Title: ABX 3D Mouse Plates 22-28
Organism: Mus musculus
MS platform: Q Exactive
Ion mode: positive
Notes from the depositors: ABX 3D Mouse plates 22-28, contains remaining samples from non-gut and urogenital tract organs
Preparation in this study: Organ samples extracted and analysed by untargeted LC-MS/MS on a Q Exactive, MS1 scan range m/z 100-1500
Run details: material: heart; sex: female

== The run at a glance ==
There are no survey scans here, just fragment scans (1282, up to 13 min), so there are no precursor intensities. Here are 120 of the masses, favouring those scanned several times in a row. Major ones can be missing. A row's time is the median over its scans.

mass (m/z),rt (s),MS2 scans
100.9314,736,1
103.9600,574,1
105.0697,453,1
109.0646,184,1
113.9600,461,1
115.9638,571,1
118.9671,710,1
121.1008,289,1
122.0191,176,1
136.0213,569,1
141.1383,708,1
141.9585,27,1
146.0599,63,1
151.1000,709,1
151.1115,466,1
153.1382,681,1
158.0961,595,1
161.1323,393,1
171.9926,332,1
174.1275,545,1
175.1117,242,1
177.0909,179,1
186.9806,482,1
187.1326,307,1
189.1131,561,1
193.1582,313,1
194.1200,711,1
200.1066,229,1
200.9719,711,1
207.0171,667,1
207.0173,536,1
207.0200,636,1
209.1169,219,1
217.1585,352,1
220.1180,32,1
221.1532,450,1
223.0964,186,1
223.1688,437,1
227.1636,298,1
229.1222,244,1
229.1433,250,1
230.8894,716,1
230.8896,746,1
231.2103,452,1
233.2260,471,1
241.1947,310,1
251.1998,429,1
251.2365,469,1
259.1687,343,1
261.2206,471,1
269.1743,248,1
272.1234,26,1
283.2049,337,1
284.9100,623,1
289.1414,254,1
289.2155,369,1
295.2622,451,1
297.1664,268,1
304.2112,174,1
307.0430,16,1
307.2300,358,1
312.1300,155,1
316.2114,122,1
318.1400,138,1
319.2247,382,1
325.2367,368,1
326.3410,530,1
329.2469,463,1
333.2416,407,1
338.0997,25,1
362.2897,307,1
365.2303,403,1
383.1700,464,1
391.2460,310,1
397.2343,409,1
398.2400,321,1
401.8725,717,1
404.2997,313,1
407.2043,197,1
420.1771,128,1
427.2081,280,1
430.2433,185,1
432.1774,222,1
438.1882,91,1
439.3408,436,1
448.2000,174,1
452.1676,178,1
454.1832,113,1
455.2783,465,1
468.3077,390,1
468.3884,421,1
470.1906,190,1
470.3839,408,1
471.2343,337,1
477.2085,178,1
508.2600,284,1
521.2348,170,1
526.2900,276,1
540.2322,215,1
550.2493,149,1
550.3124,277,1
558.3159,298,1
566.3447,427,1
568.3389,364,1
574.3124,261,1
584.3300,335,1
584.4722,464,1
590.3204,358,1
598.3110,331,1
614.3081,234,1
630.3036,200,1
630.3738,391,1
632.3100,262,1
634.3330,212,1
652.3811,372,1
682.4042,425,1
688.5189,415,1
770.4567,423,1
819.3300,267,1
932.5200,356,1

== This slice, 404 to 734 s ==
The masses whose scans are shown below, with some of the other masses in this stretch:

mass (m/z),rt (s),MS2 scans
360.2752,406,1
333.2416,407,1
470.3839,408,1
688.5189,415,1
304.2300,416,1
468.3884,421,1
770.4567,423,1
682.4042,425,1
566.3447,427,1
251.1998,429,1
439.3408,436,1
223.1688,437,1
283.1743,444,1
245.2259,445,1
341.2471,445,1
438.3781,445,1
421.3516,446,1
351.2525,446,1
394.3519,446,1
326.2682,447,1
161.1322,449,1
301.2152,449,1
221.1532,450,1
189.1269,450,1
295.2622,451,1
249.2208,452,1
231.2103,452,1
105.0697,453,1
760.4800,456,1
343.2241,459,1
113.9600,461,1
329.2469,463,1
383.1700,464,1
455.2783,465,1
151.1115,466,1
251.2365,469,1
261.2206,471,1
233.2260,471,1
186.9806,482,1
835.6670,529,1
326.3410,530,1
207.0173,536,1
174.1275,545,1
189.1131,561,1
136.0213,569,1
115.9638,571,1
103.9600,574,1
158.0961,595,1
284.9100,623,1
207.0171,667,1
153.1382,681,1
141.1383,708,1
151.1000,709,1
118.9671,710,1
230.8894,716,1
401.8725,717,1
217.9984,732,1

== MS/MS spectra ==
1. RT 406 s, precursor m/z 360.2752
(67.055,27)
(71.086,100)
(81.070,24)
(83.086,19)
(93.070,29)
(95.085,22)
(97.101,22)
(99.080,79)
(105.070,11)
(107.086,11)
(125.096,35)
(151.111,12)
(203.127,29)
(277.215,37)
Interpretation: C19H38NO5+; most likely C19H34O5 as [M+NH4]+. No structure assigned. (p = 0.85).
Assigned peaks: 67.055 = C5H7+; 71.086 = C5H11+; 81.070 = C6H9+; 83.086 = C6H11+; 93.070 = C7H9+; 95.085 = C7H11+; 97.101 = C7H13+; 99.080 = C6H11O+; 105.070 = C8H9+; 107.086 = C8H11+; 125.096 = C8H13O+; 151.111 = C10H15O+; 203.127 = C10H19O4+ loss of C9H19NO; 277.215 = C18H29O2+
Ranked candidates for C19H34O5 [M+NH4]+: 10-nonanoyloxy-10-oxodecanoic acid, CCCCCCCCC(=O)OC(=O)CCCCCCCCC(=O)O (8%); 9-decanoyloxy-9-oxononanoic acid, CCCCCCCCCC(=O)OC(=O)CCCCCCCC(=O)O (4%); something else (88%)

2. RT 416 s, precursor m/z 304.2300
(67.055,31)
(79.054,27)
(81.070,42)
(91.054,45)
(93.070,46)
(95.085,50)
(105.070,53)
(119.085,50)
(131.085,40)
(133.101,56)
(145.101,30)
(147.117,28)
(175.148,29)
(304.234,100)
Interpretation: Low-mass fragments fit 95.085 C7H11+, 93.070 C7H9+, 91.054 C7H7+, 81.070 C6H9+, 79.054 C6H7+, 67.055 C5H7+. Often a marker: 91.054 (benzyl or tropylium); isomers are possible. Candidate ion formulas, none certain: C16H34NO2S+ 0.25. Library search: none.

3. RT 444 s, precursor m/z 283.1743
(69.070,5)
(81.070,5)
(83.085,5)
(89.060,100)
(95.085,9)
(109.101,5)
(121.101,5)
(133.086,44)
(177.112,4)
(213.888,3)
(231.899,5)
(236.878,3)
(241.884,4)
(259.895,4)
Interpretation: Ion formula C12H27O7+; adduct and structure open. (p = 1.00). Class: Organooxygen compounds. Possibly formed in the source.
Assigned peaks: 69.070 = C5H9+; 81.070 = C6H9+; 83.085 = C6H11+; 89.060 = C4H9O2+ loss of C8H18O5; 95.085 = C7H11+; 109.101 = C8H13+; 121.101 = C9H13+; 133.086 = C6H13O3+ loss of C6H14O4

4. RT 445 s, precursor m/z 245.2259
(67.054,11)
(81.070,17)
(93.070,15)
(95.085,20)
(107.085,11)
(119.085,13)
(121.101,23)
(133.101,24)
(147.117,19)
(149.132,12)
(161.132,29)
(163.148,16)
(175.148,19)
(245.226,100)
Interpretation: Ion formula C18H29+; adduct and structure open. (p = 1.00).
Assigned peaks: 67.054 = C5H7+ loss of C13H22; 81.070 = C6H9+ loss of C12H20; 93.070 = C7H9+ loss of C11H20; 95.085 = C7H11+ loss of C11H18; 107.085 = C8H11+ loss of C10H18; 119.085 = C9H11+ loss of C9H18; 121.101 = C9H13+ loss of C9H16; 133.101 = C10H13+ loss of C8H16; 147.117 = C11H15+ loss of C7H14; 149.132 = C11H17+ loss of C7H12; 161.132 = C12H17+ loss of C6H12; 163.148 = C12H19+ loss of C6H10; 175.148 = C13H19+ loss of C5H10; 245.226 = precursor

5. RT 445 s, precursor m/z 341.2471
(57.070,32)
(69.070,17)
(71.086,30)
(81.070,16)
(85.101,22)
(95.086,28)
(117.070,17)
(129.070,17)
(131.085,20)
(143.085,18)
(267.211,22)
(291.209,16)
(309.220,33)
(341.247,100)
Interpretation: Ion formula probably C23H33O2+. (p = 0.57).
Assigned peaks: 57.070 = C4H9+; 69.070 = C5H9+; 71.086 = C5H11+; 81.070 = C6H9+; 85.101 = C6H13+; 95.086 = C7H11+; 117.070 = C9H9+; 129.070 = C10H9+; 131.085 = C10H11+; 143.085 = C11H11+ loss of C12H22O2; 267.211 = C20H27+ loss of C3H6O2; 291.209 = C22H27+; 309.220 = C22H29O+ loss of CH4O; 341.247 = precursor

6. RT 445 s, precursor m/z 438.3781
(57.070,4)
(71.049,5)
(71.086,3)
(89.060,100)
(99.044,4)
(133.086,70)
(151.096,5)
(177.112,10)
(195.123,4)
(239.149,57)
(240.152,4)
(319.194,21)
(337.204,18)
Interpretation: C23H52NO6+; most likely C23H48O6 as [M+NH4]+. No structure assigned. (p = 0.97). Class: Organooxygen compounds.
Assigned peaks: 57.070 = C4H9+; 71.049 = C4H7O+; 151.096 = C6H15O4+; 195.123 = C8H19O5+; 239.149 = C10H23O6+ loss of C13H29N
Ranked candidates for C23H48O6 [M+NH4]+: 2-[2-[2-[2-(2-tridecoxyethoxy)ethoxy]ethoxy]ethoxy]ethanol, CCCCCCCCCCCCCOCCOCCOCCOCCOCCO (14%); CCCCCCCCCCCC(C)OCCOCCOCCOCCOCCO (in silico) (9%); CCCCCCCC(CCCCC)OCCOCCOCCOCCOCCO (3%); something else (74%)

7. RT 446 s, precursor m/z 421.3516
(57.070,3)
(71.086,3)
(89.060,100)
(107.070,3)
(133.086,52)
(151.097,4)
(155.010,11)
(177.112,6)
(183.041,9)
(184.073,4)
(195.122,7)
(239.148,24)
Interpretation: Comes out with scan 6, and together they fit one molecule, C23H48O6, as [M+NH4]+ there and [M+H]+ here. The ion is then C23H49O6+.
Assigned peaks: 195.122 = C8H19O5+; 239.148 = C10H23O6+ loss of C13H26
Ranked candidates for C23H48O6 [M+H]+: 2-[2-[2-[2-(2-tridecoxyethoxy)ethoxy]ethoxy]ethoxy]ethanol, CCCCCCCCCCCCCOCCOCCOCCOCCOCCO (12%); CCCCCCCCCCCC(C)OCCOCCOCCOCCOCCO (in silico) (3%); something else (85%)

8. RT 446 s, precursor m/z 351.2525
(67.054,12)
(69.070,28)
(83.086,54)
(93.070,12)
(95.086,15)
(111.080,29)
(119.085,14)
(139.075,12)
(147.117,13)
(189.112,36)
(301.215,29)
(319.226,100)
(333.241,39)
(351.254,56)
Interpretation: Ion formula C21H35O4+; adduct and structure open. (p = 0.99).
Assigned peaks: 67.054 = C5H7+; 69.070 = C5H9+; 83.086 = C6H11+; 93.070 = C7H9+; 95.086 = C7H11+; 111.080 = C7H11O+; 119.085 = C9H11+; 139.075 = C8H11O2+; 147.117 = C11H15+; 189.112 = C9H17O4+ loss of C12H18; 301.215 = C20H29O2+; 319.226 = C20H31O3+ loss of CH4O; 333.241 = C21H33O3+ loss of H2O; 351.254 = precursor

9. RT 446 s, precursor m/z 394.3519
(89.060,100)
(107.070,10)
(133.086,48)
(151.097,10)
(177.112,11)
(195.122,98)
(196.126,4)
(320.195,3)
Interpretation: C21H48NO5+; most likely C21H44O5 as [M+NH4]+. No structure assigned. (p = 0.98).
Assigned peaks: 107.070 = C4H11O3+; 151.097 = C6H15O4+; 195.122 = C8H19O5+ loss of C13H29N
Ranked candidates for C21H44O5 [M+NH4]+: 2-[2-[2-(2-tridecoxyethoxy)ethoxy]ethoxy]ethanol, CCCCCCCCCCCCCOCCOCCOCCOCCO (13%); 2-[2-[2-(2-tridecan-7-yloxyethoxy)ethoxy]ethoxy]ethanol, CCCCCCC(CCCCCC)OCCOCCOCCOCCO (6%); CCCCCCCCCCCC(C)OCCOCCOCCOCCO (in silico) (4%); something else (77%)

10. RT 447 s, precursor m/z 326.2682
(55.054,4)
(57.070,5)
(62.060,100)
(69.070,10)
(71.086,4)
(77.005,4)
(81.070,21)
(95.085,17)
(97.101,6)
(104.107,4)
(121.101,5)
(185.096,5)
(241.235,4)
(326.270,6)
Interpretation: Tentatively the lipid NAE 17:2;O (C19H35NO3, [M+H]+). (p = 0.62).
Assigned peaks: 57.070 = C4H9+; 62.060 = C2H8NO+; 69.070 = C5H9+; 81.070 = C6H9+; 95.085 = C7H11+; 97.101 = C7H13+; 104.107 = C5H14NO+; 121.101 = C9H13+; 326.270 = precursor

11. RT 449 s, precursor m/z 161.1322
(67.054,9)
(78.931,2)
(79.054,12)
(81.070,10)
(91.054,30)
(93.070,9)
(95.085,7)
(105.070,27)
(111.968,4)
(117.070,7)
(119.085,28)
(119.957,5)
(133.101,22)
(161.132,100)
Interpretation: Ion formula C12H17+; adduct and structure open. (p = 0.99).
Assigned peaks: 67.054 = C5H7+ loss of C7H10; 79.054 = C6H7+ loss of C6H10; 81.070 = C6H9+ loss of C6H8; 91.054 = C7H7+ loss of C5H10; 93.070 = C7H9+ loss of C5H8; 95.085 = C7H11+ loss of C5H6; 105.070 = C8H9+ loss of C4H8; 117.070 = C9H9+ loss of C3H8; 119.085 = C9H11+ loss of C3H6; 133.101 = C10H13+ loss of C2H4; 161.132 = precursor

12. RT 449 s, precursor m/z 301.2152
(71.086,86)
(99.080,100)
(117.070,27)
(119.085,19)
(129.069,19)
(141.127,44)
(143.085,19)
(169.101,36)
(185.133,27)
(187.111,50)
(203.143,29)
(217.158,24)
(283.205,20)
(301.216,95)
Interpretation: Ion formula C20H29O2+; adduct and structure open. (p = 0.99).
Assigned peaks: 71.086 = C5H11+; 99.080 = C6H11O+; 117.070 = C9H9+ loss of C11H20O2; 119.085 = C9H11+ loss of C11H18O2; 129.069 = C10H9+ loss of C10H20O2; 141.127 = C9H17O+ loss of C11H12O; 143.085 = C11H11+ loss of C9H18O2; 169.101 = C13H13+ loss of C7H16O2; 185.133 = C14H17+ loss of C6H12O2; 187.111 = C13H15O+ loss of C7H14O; 203.143 = C14H19O+ loss of C6H10O; 217.158 = C15H21O+ loss of C5H8O; 283.205 = C20H27O+ loss of H2O; 301.216 = precursor

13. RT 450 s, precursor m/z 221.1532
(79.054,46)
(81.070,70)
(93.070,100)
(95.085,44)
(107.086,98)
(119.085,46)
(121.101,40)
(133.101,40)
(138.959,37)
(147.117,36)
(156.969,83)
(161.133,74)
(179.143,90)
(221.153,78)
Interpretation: Ion formula C14H21O2+; adduct and structure open. (p = 1.00).
Assigned peaks: 79.054 = C6H7+ loss of C8H14O2; 81.070 = C6H9+ loss of C8H12O2; 93.070 = C7H9+ loss of C7H12O2; 95.085 = C7H11+ loss of C7H10O2; 107.086 = C8H11+ loss of C6H10O2; 119.085 = C9H11+ loss of C5H10O2; 121.101 = C9H13+ loss of C5H8O2; 133.101 = C10H13+ loss of C4H8O2; 147.117 = C11H15+ loss of C3H6O2; 161.133 = C12H17+ loss of C2H4O2; 179.143 = C12H19O+ loss of C2H2O; 221.153 = precursor

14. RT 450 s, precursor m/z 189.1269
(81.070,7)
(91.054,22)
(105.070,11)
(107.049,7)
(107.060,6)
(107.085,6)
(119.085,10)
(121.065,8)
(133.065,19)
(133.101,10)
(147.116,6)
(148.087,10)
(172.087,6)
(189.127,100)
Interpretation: Ion formula C13H17O+; adduct and structure open. (p = 0.99).
Assigned peaks: 81.070 = C6H9+ loss of C7H8O; 91.054 = C7H7+ loss of C6H10O; 105.070 = C8H9+ loss of C5H8O; 107.049 = C7H7O+ loss of C6H10; 107.085 = C8H11+ loss of C5H6O; 119.085 = C9H11+ loss of C4H6O; 121.065 = C8H9O+ loss of C5H8; 133.065 = C9H9O+ loss of C4H8; 133.101 = C10H13+ loss of C3H4O; 147.116 = C11H15+ loss of C2H2O; 189.127 = precursor

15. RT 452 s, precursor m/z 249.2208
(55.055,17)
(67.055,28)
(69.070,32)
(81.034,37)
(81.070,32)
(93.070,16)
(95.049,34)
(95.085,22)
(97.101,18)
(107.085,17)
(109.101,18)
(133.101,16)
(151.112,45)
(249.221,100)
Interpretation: Ion formula C17H29O+; adduct and structure open. (p = 1.00).
Assigned peaks: 55.055 = C4H7+ loss of C13H22O; 67.055 = C5H7+ loss of C12H22O; 69.070 = C5H9+ loss of C12H20O; 81.034 = C5H5O+ loss of C12H24; 81.070 = C6H9+ loss of C11H20O; 93.070 = C7H9+ loss of C10H20O; 95.049 = C6H7O+ loss of C11H22; 95.085 = C7H11+ loss of C10H18O; 97.101 = C7H13+ loss of C10H16O; 107.085 = C8H11+ loss of C9H18O; 109.101 = C8H13+ loss of C9H16O; 133.101 = C10H13+ loss of C7H16O; 151.112 = C10H15O+ loss of C7H14; 249.221 = precursor

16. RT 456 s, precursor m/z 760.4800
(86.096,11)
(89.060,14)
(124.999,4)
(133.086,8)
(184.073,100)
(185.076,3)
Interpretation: Low-mass fragments fit 133.086 C6H13O3+, 89.060 C4H9O2+, 86.096 C5H12N+. No confident formula. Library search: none.

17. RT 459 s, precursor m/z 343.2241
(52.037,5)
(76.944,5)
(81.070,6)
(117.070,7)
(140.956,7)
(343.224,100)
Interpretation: Ion formula probably C20H32NaO3+.

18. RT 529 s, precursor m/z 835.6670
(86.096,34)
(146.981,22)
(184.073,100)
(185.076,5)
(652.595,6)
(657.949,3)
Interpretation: Ion formula probably C47H93N2NaO6P+. (p = 0.60).
Assigned peaks: 86.096 = C5H12N+; 146.981 = C2H5NaO4P+

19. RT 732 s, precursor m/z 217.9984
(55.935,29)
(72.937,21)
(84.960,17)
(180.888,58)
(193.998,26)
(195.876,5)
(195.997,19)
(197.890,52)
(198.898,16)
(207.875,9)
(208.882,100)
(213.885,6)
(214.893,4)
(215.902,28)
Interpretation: Reads as inorganic or metal-containing ion. (p = 0.80)

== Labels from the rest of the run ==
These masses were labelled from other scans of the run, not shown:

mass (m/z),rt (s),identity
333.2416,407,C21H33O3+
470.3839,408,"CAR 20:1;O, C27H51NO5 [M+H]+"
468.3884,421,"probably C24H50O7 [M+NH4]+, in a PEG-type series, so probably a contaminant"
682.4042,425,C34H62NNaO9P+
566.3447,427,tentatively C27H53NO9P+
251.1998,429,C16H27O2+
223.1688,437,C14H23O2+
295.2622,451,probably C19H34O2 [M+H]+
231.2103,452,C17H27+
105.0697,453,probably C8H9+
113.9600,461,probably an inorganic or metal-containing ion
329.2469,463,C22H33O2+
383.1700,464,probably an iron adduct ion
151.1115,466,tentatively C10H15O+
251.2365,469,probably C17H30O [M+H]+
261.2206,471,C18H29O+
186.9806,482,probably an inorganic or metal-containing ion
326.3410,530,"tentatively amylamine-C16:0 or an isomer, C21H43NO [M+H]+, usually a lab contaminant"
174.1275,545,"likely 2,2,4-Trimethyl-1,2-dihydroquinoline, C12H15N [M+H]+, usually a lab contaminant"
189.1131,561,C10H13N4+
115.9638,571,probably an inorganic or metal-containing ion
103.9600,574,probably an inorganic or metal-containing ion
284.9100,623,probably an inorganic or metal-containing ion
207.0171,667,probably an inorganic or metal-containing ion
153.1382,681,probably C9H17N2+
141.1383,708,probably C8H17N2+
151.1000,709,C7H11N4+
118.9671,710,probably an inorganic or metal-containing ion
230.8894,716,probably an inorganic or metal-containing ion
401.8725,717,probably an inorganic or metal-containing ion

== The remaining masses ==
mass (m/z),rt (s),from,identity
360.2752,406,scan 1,probably C19H34O5 [M+NH4]+
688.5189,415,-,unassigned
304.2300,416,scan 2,unassigned
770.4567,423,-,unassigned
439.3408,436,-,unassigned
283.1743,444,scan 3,C12H27O7+
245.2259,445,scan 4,C18H29+
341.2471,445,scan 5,tentatively C23H33O2+
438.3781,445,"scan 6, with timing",probably [M+NH4]+ of the molecule that gives 421.3516 (C23H48O6)
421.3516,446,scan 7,probably C23H48O6 [M+H]+
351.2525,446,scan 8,C21H35O4+
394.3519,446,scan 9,"probably C21H44O5 [M+NH4]+, in a PEG-type series, so probably a contaminant"
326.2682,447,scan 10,"tentatively NAE 17:2;O, C19H35NO3 [M+H]+"
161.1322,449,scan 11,C12H17+
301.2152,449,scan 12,C20H29O2+
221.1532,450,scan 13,C14H21O2+
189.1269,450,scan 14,C13H17O+
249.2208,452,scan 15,C17H29O+
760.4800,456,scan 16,unassigned
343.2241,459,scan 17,tentatively C20H32NaO3+
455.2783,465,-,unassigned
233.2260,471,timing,probably [M+H-H2O]+ of the molecule that gives 251.2365 (C17H30O)
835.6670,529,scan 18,tentatively C47H93N2NaO6P+
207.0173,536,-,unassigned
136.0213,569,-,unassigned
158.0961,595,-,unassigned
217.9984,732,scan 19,probably an inorganic or metal-containing ion

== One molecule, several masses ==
- At 446 s, 2 masses probably come from one molecule, C23H48O6: 421.3516 [M+H]+ and 438.3781 [M+NH4]+.
- At 469 s, 2 masses probably come from one molecule, C17H30O: 251.2365 [M+H]+ and 233.2260 [M+H-H2O]+.